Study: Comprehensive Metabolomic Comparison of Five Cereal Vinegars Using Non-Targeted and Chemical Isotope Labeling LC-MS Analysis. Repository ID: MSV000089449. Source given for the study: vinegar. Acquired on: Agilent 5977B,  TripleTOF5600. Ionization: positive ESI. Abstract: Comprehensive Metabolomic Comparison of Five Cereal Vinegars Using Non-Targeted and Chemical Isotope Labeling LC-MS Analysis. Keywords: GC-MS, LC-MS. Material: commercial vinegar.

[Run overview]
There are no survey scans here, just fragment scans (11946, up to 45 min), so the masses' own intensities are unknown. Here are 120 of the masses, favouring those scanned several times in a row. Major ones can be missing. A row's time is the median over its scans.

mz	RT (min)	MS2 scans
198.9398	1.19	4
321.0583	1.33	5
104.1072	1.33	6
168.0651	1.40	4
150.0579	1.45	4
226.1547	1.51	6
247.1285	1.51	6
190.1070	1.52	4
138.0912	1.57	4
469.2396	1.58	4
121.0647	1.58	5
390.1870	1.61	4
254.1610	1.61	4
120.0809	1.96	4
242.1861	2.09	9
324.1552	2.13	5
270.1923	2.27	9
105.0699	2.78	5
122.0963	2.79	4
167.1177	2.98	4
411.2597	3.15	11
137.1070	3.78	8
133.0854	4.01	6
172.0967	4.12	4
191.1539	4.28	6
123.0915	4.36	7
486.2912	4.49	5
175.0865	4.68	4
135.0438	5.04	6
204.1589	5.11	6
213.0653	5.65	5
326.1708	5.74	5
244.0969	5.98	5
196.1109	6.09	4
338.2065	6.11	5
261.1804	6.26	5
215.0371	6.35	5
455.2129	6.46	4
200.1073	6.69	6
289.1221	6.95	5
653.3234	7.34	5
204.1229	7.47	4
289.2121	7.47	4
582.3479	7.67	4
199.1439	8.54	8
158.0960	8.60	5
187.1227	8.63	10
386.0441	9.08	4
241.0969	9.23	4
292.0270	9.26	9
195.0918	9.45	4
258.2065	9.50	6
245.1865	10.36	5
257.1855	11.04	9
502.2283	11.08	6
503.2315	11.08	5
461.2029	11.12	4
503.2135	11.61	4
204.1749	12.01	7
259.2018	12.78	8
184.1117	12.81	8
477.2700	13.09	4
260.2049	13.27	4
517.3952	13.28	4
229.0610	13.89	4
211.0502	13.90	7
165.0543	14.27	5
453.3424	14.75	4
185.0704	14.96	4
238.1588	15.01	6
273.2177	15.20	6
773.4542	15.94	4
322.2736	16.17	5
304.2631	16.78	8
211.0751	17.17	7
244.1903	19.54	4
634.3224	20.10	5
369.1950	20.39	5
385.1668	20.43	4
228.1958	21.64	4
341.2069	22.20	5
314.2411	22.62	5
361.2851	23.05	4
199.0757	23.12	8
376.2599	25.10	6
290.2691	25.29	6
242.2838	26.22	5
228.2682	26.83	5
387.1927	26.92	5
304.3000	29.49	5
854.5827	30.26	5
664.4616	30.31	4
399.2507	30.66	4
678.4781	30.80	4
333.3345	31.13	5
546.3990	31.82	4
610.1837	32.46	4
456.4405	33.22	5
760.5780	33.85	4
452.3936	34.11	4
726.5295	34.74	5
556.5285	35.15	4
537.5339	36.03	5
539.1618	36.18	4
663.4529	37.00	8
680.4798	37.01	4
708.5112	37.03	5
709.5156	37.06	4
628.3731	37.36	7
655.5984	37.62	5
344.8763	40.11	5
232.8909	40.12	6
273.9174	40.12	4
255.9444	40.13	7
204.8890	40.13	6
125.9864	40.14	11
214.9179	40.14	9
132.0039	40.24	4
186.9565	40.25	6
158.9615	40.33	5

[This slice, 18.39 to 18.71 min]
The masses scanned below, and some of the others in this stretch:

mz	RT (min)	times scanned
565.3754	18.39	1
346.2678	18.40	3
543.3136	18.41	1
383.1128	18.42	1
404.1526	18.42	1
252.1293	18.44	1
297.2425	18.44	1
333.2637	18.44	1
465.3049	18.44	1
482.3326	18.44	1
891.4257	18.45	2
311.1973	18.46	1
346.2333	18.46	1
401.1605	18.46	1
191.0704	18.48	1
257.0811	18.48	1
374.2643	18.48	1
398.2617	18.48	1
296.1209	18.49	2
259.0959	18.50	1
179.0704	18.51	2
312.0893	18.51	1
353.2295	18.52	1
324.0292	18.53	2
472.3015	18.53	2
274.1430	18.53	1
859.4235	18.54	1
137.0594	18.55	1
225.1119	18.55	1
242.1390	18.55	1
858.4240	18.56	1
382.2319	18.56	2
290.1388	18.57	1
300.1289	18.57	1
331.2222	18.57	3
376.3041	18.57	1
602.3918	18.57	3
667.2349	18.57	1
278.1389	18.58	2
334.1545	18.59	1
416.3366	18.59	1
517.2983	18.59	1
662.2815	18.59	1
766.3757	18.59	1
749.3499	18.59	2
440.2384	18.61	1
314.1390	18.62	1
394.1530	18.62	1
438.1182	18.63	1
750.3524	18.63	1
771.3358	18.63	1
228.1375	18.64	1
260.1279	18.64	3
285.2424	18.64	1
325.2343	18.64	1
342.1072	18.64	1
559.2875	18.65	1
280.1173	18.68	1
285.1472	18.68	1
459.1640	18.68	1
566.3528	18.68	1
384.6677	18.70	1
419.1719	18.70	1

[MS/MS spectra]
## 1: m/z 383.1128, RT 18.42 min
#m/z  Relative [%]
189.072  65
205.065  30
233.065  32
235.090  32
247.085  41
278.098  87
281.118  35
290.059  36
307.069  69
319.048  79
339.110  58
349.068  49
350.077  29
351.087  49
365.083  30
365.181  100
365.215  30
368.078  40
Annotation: Precursor loses CH4O to 351.087.

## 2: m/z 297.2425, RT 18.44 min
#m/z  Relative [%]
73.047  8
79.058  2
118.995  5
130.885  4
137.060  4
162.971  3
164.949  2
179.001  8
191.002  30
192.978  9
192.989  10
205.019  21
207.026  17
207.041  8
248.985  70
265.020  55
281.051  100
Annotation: Likely siloxane background ion. (p = 0.95)

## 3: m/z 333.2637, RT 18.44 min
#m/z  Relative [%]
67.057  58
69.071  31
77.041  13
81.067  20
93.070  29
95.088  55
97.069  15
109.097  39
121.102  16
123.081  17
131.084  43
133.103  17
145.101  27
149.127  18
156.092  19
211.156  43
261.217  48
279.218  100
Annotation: Ion formula probably C18H37O5+.

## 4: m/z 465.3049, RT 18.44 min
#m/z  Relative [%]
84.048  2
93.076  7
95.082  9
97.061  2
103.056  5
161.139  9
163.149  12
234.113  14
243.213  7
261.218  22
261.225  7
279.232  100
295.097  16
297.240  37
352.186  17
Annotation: Ion formula probably C23H45O9+. This ion alone may not settle the call.

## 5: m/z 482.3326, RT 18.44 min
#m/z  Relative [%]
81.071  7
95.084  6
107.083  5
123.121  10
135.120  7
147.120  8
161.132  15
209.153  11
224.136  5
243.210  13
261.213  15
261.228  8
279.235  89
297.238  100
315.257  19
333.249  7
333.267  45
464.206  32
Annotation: Ion formula C23H48NO9+; adduct and structure open. A better scan would help confirm this.

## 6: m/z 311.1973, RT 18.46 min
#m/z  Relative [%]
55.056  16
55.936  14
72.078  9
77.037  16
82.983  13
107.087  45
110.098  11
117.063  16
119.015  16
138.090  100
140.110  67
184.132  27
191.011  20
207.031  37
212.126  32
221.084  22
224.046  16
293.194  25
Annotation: By mass alone: 110.098 C7H12N+, 107.087 C8H11+.

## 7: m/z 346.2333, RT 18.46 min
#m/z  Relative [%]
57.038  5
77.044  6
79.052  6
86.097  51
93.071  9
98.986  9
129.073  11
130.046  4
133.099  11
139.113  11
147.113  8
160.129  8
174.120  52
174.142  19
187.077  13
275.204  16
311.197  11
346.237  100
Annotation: Precursor loses H2O + NH3 to 311.197. By mass alone: 147.113 C6H15N2O2+, 93.071 C7H9+, 86.097 C5H12N+.

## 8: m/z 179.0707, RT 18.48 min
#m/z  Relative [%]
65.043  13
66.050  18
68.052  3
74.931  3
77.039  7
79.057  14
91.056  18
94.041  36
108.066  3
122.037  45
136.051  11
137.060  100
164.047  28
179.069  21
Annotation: Likely formula C10H10O3 ([M+H]+, ion C10H11O3+). (p = 0.98).
Annotated peaks: 77.039: C6H5+; 94.041: C6H6O+•; 122.037: C7H6O2+•; 137.060: C8H9O2+ (loss of C2H2O); 164.047: C9H8O3+•; 179.069: precursor

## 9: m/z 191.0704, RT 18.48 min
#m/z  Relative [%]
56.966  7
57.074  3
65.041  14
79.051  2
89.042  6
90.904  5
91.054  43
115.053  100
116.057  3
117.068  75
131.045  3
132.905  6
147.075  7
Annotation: Ion formula probably C11H11O3+. The call may need more than this one scan.

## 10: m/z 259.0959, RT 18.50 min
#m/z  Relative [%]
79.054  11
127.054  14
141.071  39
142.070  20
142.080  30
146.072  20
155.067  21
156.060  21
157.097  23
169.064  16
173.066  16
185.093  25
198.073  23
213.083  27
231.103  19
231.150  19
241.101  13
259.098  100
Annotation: Ion formula C15H15O4+; adduct and structure open.

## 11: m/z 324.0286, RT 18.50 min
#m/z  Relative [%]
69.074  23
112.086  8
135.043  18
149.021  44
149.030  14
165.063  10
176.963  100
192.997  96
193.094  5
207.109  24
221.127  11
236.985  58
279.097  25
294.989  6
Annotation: Likely inorganic or metal-containing ion. A better scan would help confirm this. (p = 0.78)

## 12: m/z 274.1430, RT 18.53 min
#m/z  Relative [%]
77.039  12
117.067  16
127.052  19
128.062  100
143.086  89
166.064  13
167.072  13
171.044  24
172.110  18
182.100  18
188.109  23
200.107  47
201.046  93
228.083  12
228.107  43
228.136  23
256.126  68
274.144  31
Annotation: Ion formula probably C16H20NO3+. (p = 0.58).
Annotated peaks: 77.039: C6H5+; 128.062: C10H8+•; 143.086: C11H11+; 166.064: C9H10O3+•; 167.072: C9H11O3+; 171.044: C11H7O2+; 200.107: C13H14NO+ (loss of C3H6O2); 274.144: precursor

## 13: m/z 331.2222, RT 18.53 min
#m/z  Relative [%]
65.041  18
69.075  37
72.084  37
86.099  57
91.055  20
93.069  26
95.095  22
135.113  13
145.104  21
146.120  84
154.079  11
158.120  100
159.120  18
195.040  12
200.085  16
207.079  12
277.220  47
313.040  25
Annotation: Ion formula C16H31N2O5+; adduct and structure open. A better scan would help confirm this. Some main peaks are unassigned, so the spectrum may be mixed.

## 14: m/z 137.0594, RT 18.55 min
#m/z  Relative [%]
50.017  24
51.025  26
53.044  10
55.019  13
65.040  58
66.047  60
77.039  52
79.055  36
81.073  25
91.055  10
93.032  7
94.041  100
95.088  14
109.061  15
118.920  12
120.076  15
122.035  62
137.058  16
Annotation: Ion formula C8H9O2+; adduct and structure open. May be an in-source fragment. (p = 0.92).
Annotated peaks: 55.019: C3H3O+ (loss of C5H6O); 77.039: C6H5+ (loss of C2H4O2); 79.055: C6H7+ (loss of C2H2O2); 91.055: C7H7+ (loss of CH2O2); 94.041: C6H6O+•; 122.035: C7H6O2+•

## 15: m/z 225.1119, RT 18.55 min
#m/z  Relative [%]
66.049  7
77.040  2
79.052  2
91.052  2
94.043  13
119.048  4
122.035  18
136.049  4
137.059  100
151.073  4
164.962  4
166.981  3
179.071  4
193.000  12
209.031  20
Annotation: Formula candidates: C12H17O4+, score 0.37.

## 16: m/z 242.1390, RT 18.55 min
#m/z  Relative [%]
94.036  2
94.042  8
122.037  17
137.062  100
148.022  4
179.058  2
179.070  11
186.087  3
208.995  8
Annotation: Ion formula C12H20NO4+; adduct and structure open. This ion alone may not settle the call. Some main peaks are unassigned, so the spectrum may be mixed.

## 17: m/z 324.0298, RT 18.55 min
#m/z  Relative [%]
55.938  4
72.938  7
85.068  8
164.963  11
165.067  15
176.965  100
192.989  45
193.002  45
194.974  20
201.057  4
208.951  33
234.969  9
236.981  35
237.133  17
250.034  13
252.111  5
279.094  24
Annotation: Likely inorganic or metal-containing ion. (p = 0.80)

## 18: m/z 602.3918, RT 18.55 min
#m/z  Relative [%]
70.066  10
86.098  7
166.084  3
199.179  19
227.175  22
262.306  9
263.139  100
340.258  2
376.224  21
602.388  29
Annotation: Likely formula C32H51N5O6 ([M+H]+, ion C32H52N5O6+). (p = 0.83). Class: Polypeptides.
Annotated peaks: 70.066: C4H8N+; 86.098: C5H12N+; 227.175: C12H23N2O2+; 263.139: C14H19N2O3+; 376.224: C20H30N3O4+; 602.388: precursor

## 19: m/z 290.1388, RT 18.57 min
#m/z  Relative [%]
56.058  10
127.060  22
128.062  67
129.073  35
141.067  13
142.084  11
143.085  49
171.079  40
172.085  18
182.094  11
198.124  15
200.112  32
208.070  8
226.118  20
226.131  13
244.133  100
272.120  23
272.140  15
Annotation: Precursor loses CH2O2 to 244.133. By mass alone: 143.085 C11H11+.

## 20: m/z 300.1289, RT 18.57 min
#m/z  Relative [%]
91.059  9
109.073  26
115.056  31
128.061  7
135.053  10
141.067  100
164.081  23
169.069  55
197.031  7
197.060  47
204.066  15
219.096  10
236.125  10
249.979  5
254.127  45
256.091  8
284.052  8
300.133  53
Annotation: No annotation.

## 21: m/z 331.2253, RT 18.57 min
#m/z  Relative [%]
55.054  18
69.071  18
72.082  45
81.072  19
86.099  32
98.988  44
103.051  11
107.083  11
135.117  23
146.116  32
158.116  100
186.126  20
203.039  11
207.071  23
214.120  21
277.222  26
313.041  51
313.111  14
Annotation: Ion formula probably C21H31O3+. The call may need more than this one scan. Some main peaks are unassigned, so the spectrum may be mixed.

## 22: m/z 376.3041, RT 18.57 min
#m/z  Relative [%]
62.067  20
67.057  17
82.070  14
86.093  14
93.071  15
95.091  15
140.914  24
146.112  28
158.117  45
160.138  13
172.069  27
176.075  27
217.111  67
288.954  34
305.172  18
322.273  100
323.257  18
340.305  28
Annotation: Ion formula probably C20H42NO5+. A better scan would help confirm this.

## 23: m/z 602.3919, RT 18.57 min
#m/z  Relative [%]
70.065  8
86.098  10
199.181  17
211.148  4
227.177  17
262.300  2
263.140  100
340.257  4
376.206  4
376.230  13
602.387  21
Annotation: Likely formula C32H51N5O6 ([M+H]+, ion C32H52N5O6+). (p = 0.83). Class: Polypeptides.
Annotated peaks: 70.065: C4H8N+; 86.098: C5H12N+; 199.181: C11H23N2O+; 211.148: C16H19+; 227.177: C12H23N2O2+; 263.140: C14H19N2O3+; 602.387: precursor

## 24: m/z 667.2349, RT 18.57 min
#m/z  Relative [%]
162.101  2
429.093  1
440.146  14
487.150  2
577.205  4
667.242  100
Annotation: Formula candidates: C33H40NaO13+, score 0.10.

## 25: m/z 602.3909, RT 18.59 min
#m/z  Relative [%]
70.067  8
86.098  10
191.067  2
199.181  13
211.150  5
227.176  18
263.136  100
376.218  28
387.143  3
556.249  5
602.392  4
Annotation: Likely formula C32H51N5O6 ([M+H]+, ion C32H52N5O6+). (p = 0.83). Class: Polypeptides.
Annotated peaks: 199.181: C11H23N2O+; 211.150: C16H19+; 227.176: C12H23N2O2+; 263.136: C9H19N4O5+; 376.218: C15H30N5O6+; 602.392: precursor

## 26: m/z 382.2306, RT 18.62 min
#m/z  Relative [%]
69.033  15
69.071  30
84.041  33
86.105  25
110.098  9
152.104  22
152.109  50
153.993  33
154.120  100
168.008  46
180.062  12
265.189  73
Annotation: By mass alone: 110.098 C7H12N+, 69.071 C5H9+.

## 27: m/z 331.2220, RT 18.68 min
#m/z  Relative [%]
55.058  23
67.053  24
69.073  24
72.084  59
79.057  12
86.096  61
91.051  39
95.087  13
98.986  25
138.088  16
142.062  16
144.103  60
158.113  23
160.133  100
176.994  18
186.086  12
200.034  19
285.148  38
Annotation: Ion formula C16H31N2O5+; adduct and structure open. A better scan would help confirm this.

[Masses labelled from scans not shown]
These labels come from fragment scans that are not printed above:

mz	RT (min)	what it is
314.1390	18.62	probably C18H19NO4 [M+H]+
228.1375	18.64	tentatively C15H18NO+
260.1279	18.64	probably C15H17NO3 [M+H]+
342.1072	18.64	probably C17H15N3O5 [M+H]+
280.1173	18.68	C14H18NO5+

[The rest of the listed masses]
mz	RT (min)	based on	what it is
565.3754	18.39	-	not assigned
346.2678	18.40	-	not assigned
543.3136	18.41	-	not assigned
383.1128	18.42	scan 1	not assigned
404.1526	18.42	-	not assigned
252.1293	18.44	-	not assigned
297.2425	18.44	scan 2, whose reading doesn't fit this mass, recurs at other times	not assigned (perhaps background, or a peak's tail)
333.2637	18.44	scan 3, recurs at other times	tentatively C18H37O5+ (perhaps background, or a peak's tail)
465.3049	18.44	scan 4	tentatively C23H45O9+
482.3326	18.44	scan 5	probably C23H48NO9+
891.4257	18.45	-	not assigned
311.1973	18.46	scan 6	not assigned
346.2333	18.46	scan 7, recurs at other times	not assigned (perhaps background, or a peak's tail)
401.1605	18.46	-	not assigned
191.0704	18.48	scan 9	tentatively C11H11O3+
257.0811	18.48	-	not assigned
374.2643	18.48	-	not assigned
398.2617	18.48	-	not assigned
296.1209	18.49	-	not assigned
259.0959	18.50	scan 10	probably C15H15O4+
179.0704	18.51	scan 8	probably C10H10O3 [M+H]+
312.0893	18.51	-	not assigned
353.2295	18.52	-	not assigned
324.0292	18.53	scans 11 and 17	probably an inorganic or metal-containing ion
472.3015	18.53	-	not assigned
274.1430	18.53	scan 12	tentatively C16H20NO3+
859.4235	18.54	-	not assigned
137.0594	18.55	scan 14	probably C8H9O2+
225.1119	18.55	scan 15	not assigned
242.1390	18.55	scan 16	probably C12H20NO4+ (the spectrum may be mixed)
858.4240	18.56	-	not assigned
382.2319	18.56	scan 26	not assigned
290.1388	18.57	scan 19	not assigned
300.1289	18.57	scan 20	not assigned
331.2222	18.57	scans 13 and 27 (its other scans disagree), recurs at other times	probably C16H31N2O5+ (the spectrum may be mixed) (perhaps background, or a peak's tail)
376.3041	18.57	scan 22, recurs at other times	tentatively C20H42NO5+ (perhaps background, or a peak's tail)
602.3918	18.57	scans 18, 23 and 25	probably C32H51N5O6 [M+H]+
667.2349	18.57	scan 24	not assigned
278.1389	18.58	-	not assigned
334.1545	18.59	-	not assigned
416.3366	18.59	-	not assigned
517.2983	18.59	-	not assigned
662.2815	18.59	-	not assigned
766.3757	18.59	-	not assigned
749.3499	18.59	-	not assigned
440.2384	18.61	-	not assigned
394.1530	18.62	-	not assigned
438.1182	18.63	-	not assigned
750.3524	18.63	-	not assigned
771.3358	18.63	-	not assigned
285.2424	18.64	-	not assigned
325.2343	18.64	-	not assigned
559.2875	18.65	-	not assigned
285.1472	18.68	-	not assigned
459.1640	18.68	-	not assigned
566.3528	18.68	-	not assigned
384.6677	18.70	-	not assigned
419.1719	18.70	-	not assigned